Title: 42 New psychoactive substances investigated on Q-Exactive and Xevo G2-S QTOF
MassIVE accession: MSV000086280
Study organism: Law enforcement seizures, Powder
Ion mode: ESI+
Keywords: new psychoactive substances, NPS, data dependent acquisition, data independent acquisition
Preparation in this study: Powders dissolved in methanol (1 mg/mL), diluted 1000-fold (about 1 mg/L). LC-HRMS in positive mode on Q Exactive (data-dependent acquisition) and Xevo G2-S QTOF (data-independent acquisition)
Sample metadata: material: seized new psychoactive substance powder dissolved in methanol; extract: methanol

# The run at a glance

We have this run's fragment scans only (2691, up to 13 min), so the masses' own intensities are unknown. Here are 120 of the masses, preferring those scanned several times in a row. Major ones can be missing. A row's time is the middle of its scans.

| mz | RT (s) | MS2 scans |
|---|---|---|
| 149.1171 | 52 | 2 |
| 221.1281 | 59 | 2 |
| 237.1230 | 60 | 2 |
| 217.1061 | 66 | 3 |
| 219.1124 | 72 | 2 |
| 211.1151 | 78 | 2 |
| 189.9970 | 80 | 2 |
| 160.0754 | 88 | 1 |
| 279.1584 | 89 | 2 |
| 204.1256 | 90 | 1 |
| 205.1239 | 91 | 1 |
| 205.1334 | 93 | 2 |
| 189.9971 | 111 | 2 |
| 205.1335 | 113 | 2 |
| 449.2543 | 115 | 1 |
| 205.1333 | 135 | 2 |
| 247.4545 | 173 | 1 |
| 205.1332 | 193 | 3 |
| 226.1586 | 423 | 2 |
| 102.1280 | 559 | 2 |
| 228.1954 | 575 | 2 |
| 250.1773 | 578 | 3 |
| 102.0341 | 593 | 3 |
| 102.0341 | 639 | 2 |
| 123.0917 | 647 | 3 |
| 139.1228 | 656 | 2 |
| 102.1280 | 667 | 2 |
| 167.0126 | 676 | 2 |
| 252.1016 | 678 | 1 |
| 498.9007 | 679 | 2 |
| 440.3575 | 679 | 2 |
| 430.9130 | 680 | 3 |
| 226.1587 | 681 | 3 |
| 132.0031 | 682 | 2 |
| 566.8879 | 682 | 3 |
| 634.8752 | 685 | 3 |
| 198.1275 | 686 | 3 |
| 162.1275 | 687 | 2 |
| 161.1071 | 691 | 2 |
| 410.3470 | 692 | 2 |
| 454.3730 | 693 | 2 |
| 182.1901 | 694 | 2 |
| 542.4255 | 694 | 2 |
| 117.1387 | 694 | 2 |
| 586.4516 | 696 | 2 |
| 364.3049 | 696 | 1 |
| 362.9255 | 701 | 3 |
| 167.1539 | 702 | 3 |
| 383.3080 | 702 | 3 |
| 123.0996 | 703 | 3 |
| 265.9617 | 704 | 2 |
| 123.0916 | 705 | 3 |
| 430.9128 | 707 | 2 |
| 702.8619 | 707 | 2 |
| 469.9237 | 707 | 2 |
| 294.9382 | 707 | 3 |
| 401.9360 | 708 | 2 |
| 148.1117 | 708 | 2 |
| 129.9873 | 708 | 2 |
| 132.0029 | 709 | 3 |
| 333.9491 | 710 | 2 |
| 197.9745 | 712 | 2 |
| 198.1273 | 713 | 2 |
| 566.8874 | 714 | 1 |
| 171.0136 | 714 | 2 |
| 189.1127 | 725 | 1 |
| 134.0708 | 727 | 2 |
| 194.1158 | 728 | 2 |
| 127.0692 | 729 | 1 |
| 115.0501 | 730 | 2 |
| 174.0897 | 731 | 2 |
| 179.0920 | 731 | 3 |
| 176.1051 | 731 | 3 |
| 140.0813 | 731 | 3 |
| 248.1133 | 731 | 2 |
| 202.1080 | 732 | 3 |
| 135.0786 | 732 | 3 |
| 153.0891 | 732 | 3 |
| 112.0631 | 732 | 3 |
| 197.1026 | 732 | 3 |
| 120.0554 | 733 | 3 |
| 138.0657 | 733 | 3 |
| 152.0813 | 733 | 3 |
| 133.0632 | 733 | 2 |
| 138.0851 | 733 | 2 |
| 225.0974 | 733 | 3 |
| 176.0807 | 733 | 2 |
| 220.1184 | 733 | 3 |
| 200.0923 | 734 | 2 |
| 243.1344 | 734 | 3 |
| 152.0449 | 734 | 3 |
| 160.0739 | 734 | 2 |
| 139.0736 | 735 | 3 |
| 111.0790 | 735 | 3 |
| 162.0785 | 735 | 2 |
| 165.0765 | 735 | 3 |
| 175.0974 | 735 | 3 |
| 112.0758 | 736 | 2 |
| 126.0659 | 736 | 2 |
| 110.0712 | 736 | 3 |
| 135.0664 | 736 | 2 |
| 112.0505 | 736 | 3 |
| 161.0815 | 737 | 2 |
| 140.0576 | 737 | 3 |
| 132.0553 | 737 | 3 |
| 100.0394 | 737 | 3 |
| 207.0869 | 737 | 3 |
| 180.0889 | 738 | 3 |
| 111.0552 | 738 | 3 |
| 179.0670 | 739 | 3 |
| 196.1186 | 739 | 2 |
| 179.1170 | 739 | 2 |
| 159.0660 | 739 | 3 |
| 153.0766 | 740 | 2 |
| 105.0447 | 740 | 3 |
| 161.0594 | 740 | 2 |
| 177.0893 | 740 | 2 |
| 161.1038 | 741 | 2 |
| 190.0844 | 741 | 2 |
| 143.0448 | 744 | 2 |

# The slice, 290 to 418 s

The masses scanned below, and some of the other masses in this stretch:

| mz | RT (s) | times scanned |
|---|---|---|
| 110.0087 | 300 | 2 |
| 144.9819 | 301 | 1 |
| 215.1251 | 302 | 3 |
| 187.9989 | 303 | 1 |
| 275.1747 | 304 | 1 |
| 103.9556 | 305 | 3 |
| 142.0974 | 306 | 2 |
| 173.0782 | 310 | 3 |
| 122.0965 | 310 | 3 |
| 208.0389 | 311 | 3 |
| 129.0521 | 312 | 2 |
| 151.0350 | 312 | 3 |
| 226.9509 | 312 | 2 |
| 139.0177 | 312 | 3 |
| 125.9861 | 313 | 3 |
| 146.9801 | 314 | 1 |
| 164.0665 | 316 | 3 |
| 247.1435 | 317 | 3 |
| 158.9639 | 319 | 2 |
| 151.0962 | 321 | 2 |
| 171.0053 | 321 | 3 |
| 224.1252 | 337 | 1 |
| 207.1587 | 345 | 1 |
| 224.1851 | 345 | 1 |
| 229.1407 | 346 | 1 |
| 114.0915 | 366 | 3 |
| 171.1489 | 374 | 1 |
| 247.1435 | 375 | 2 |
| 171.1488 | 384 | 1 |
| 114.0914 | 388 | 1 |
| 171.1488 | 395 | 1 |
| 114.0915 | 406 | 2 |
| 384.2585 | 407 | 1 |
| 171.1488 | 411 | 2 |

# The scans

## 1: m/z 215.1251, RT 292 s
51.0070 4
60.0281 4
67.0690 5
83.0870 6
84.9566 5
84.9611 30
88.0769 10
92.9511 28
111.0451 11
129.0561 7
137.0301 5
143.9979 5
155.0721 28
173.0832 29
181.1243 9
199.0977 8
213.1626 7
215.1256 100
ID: Unknown.

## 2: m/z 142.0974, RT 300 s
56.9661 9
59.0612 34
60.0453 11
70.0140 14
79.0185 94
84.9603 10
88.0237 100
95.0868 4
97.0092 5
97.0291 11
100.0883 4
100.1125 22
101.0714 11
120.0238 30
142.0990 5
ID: Fragment formulas: 101.0714 C4H9N2O+, 60.0453 C2H6NO+, 59.0612 C2H7N2+. C6H12N3O+; most likely C6H11N3O as [M+H]+. No structure assigned. Much of the strong signal is not assigned to this ion.

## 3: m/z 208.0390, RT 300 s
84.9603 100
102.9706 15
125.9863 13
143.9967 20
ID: Likely calcium adduct ion: CaC7H10N3O2+.

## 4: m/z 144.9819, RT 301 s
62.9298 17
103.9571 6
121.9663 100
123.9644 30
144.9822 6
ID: Likely inorganic or metal-containing ion.

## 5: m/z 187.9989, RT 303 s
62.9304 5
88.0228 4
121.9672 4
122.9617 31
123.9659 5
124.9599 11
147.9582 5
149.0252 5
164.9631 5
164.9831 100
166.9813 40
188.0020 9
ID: Likely inorganic or metal-containing ion.

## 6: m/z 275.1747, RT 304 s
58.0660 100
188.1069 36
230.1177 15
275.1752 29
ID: C16H23N2O2+; most likely C16H22N2O2 as [M+H]+. No structure assigned. Class: Indoles and derivatives. This scan alone may not settle the call.

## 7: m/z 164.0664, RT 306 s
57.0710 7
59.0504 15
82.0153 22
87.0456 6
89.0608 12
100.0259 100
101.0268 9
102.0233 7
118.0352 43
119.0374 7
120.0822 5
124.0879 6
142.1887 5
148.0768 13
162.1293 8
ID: Likely magnesium adduct ion: MgC6H10N3O+. This scan alone may not settle the call.

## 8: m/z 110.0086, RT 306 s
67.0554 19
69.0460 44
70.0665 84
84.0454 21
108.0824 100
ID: No confident match or formula.

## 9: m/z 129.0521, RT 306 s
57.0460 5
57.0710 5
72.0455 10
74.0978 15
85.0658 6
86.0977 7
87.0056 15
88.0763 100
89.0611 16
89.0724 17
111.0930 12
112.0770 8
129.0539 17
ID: Precursor loses C3H6 to 87.0056. Fragments with one fitting formula: 89.0611 C4H9O2+, 57.0710 C4H9+.

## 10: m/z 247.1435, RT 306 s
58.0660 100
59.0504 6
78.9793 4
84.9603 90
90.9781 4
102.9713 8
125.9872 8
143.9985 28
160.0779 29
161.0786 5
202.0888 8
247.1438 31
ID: Assigned product ions: 202.0888 C12H12NO2+, 58.0660 C3H8N+. Tentative composition C14H19N2O2+. Much of the strong signal is not assigned to this ion.

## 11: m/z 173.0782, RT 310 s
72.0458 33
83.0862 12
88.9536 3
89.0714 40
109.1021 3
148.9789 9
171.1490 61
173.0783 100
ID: No annotation.

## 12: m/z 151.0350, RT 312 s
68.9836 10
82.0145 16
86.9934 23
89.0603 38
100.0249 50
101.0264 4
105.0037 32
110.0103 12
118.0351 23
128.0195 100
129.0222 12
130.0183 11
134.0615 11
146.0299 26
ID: Likely magnesium adduct ion: MgC5H7N2O2+.

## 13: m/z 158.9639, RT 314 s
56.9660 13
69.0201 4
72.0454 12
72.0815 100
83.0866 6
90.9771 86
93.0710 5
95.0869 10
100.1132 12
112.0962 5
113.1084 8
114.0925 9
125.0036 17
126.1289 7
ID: No annotation.

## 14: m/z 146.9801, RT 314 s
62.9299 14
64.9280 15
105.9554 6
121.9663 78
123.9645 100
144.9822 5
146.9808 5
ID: Likely inorganic or metal-containing ion.

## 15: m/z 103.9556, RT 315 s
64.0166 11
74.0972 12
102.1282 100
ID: Unassigned.

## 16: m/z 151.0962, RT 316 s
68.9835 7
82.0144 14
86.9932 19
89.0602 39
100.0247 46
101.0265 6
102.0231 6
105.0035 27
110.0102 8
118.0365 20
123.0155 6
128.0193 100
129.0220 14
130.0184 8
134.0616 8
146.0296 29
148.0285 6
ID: Composition C6H15O4+; not identified further. Much of the strong signal is not assigned to this ion.

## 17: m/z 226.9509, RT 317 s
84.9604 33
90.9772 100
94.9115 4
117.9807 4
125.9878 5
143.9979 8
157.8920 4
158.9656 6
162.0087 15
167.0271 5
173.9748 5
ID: Likely salt cluster ion.

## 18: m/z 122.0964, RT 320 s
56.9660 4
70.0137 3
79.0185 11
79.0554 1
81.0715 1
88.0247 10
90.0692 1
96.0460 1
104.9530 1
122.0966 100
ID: Composition C8H12N+; not identified further. This scan alone may not settle the call.

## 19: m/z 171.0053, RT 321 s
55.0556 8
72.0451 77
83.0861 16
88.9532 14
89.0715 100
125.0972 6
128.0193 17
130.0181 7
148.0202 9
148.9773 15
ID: Unassigned.

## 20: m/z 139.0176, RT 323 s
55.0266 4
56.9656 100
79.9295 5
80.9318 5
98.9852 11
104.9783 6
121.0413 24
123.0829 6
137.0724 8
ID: Likely calcium adduct ion: CaC4H7N2O+. This scan alone may not settle the call.

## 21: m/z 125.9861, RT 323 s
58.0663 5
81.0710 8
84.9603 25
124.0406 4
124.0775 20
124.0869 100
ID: No confident match or formula.

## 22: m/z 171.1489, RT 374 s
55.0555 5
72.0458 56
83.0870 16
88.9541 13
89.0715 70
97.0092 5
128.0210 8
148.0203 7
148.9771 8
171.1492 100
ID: Assigned product ions: 89.0715 C3H9N2O+, 83.0870 C6H11+, 72.0458 C3H6NO+, 55.0555 C4H7+. C9H19N2O+; most likely C9H18N2O as [M+H]+. No structure assigned.
Structure candidates for C9H18N2O [M+H]+, most likely first: 3-Cyclohexyl-1,1-dimethylurea, CN(C)C(=O)NC1CCCCC1, p=50%; other, p=50%

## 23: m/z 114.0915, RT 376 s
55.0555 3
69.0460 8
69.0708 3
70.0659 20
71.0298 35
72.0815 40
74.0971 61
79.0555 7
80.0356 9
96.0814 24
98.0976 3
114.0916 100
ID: Peaks explained: 96.0814 C6H10N+, 72.0815 C4H10N+, 70.0659 C4H8N+. C6H12NO+; most likely C6H11NO as [M+H]+. No structure assigned.
Structure candidates for C6H11NO [M+H]+, most likely first: Caprolactam, OC1=NCCCCC1, p=39%; azepan-4-one, O=C1CCCNCC1, p=3%; 2-Acetylpyrrolidine, CC(=O)C1CCCN1, p=3%; other, p=55%

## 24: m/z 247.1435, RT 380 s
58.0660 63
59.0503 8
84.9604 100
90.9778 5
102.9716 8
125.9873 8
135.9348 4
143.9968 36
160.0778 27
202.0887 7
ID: Assigned ions: 202.0887 C12H12NO2+, 160.0778 C10H10NO+, 59.0503 C3H7O+, 58.0660 C3H8N+. Tentative composition C14H19N2O2+. Much of the strong signal is not assigned to this ion.

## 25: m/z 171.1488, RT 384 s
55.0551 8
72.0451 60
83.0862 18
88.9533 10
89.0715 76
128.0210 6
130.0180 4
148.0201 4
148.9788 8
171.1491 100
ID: Fragment formulas: 89.0715 C3H9N2O+, 72.0451 C3H6NO+. C9H19N2O+; most likely C9H18N2O as [M+H]+. No structure assigned.
Structure candidates for C9H18N2O [M+H]+, most likely first: 3-Cyclohexyl-1,1-dimethylurea, CN(C)C(=O)NC1CCCCC1, p=49%; other, p=51%

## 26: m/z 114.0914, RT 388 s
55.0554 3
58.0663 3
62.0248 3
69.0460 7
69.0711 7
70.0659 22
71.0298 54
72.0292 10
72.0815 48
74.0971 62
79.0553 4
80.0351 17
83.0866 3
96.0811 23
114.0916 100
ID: Assigned ions: 96.0811 C6H10N+, 72.0815 C4H10N+, 70.0659 C4H8N+, 69.0711 C5H9+. C6H12NO+; most likely C6H11NO as [M+H]+. No structure assigned.
Structure candidates for C6H11NO [M+H]+, most likely first: Caprolactam, OC1=NCCCCC1, p=39%; azepan-4-one, O=C1CCCNCC1, p=3%; 2-Acetylpyrrolidine, CC(=O)C1CCCN1, p=3%; other, p=55%

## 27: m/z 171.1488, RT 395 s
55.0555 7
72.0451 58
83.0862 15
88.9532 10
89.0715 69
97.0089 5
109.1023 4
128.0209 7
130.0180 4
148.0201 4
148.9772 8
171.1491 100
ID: Assigned ions: 89.0715 C3H9N2O+, 72.0451 C3H6NO+. C9H19N2O+; most likely C9H18N2O as [M+H]+. No structure assigned.
Structure candidates for C9H18N2O [M+H]+, most likely first: 3-Cyclohexyl-1,1-dimethylurea, CN(C)C(=O)NC1CCCCC1, p=49%; other, p=51%

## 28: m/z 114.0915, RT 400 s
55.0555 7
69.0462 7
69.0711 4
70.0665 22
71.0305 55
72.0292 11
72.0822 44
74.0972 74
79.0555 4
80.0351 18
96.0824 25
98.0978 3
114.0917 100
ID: Assigned ions: 96.0824 C6H10N+, 72.0822 C4H10N+. C6H12NO+; most likely C6H11NO as [M+H]+. No structure assigned.
Structure candidates for C6H11NO [M+H]+, most likely first: Caprolactam, OC1=NCCCCC1, p=39%; azepan-4-one, O=C1CCCNCC1, p=3%; 2-Acetylpyrrolidine, CC(=O)C1CCCN1, p=3%; other, p=55%

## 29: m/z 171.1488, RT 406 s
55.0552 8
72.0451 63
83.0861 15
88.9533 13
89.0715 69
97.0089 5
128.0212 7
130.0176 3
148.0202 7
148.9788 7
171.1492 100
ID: Fragment formulas: 89.0715 C3H9N2O+, 72.0451 C3H6NO+. C9H19N2O+; most likely C9H18N2O as [M+H]+. No structure assigned.
Structure candidates for C9H18N2O [M+H]+, most likely first: 3-Cyclohexyl-1,1-dimethylurea, CN(C)C(=O)NC1CCCCC1, p=50%; other, p=50%

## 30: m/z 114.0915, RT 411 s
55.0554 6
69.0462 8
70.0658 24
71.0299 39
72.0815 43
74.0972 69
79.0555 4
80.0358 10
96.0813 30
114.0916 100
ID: Assigned ions: 96.0813 C6H10N+, 79.0555 C6H7+, 72.0815 C4H10N+, 70.0658 C4H8N+, 55.0554 C4H7+. C6H12NO+; most likely C6H11NO as [M+H]+. No structure assigned.
Structure candidates for C6H11NO [M+H]+, most likely first: Caprolactam, OC1=NCCCCC1, p=39%; azepan-4-one, O=C1CCCNCC1, p=3%; 2-Acetylpyrrolidine, CC(=O)C1CCCN1, p=3%; other, p=55%

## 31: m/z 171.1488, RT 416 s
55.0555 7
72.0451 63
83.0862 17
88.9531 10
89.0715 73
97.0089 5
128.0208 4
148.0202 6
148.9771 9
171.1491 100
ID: Peaks explained: 89.0715 C3H9N2O+, 83.0862 C6H11+, 72.0451 C3H6NO+, 55.0555 C4H7+. C9H19N2O+; most likely C9H18N2O as [M+H]+. No structure assigned.
Structure candidates for C9H18N2O [M+H]+, most likely first: 3-Cyclohexyl-1,1-dimethylurea, CN(C)C(=O)NC1CCCCC1, p=50%; other, p=50%

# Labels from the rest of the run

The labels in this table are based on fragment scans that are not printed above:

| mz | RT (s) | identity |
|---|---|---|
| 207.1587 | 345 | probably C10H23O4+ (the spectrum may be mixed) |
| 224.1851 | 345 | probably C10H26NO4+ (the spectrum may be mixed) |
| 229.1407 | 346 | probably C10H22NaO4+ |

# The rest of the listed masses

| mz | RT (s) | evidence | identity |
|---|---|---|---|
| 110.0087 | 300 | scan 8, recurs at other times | unknown (perhaps background, or a peak's tail) |
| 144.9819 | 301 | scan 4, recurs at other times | probably an inorganic or metal-containing ion (perhaps background, or a peak's tail) |
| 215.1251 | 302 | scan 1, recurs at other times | unknown (perhaps background, or a peak's tail) |
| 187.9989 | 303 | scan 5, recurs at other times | probably an inorganic or metal-containing ion (perhaps background, or a peak's tail) |
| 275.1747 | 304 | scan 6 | probably C16H22N2O2 [M+H]+ |
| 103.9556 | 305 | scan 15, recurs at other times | unknown (perhaps background, or a peak's tail) |
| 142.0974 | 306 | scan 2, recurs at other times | probably C6H11N3O [M+H]+ (the spectrum may be mixed) (perhaps background, or a peak's tail) |
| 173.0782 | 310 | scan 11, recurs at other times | unknown (perhaps background, or a peak's tail) |
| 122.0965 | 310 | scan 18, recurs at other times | probably C8H12N+ (perhaps background, or a peak's tail) |
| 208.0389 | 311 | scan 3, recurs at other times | probably a calcium adduct ion (perhaps background, or a peak's tail) |
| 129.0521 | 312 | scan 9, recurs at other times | unknown (perhaps background, or a peak's tail) |
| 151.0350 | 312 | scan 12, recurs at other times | probably a magnesium adduct ion (perhaps background, or a peak's tail) |
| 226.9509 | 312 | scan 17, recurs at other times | probably a salt cluster ion (perhaps background, or a peak's tail) |
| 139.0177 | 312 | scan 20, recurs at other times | probably a calcium adduct ion (perhaps background, or a peak's tail) |
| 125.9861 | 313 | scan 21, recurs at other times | unknown (perhaps background, or a peak's tail) |
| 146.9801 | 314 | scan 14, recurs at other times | probably an inorganic or metal-containing ion (perhaps background, or a peak's tail) |
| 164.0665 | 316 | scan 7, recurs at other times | probably a magnesium adduct ion (perhaps background, or a peak's tail) |
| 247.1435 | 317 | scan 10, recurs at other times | tentatively C14H19N2O2+ (the spectrum may be mixed) (perhaps background, or a peak's tail) |
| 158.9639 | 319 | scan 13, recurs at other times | unknown (perhaps background, or a peak's tail) |
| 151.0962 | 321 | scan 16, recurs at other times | probably C6H15O4+ (the spectrum may be mixed) (perhaps background, or a peak's tail) |
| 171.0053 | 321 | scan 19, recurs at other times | unknown (perhaps background, or a peak's tail) |
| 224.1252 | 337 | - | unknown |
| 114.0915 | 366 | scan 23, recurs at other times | probably C6H11NO [M+H]+ (perhaps background, or a peak's tail) |
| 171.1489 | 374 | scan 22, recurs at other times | probably C9H18N2O [M+H]+ (perhaps background, or a peak's tail) |
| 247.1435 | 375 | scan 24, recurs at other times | tentatively C14H19N2O2+ (the spectrum may be mixed) (perhaps background, or a peak's tail) |
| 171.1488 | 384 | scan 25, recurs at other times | probably C9H18N2O [M+H]+ (perhaps background, or a peak's tail) |
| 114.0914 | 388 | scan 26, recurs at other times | probably C6H11NO [M+H]+ (perhaps background, or a peak's tail) |
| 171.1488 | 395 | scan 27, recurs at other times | probably C9H18N2O [M+H]+ (perhaps background, or a peak's tail) |
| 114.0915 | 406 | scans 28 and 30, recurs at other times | probably C6H11NO [M+H]+ (perhaps background, or a peak's tail) |
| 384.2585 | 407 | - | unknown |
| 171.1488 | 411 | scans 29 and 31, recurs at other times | probably C9H18N2O [M+H]+ (perhaps background, or a peak's tail) |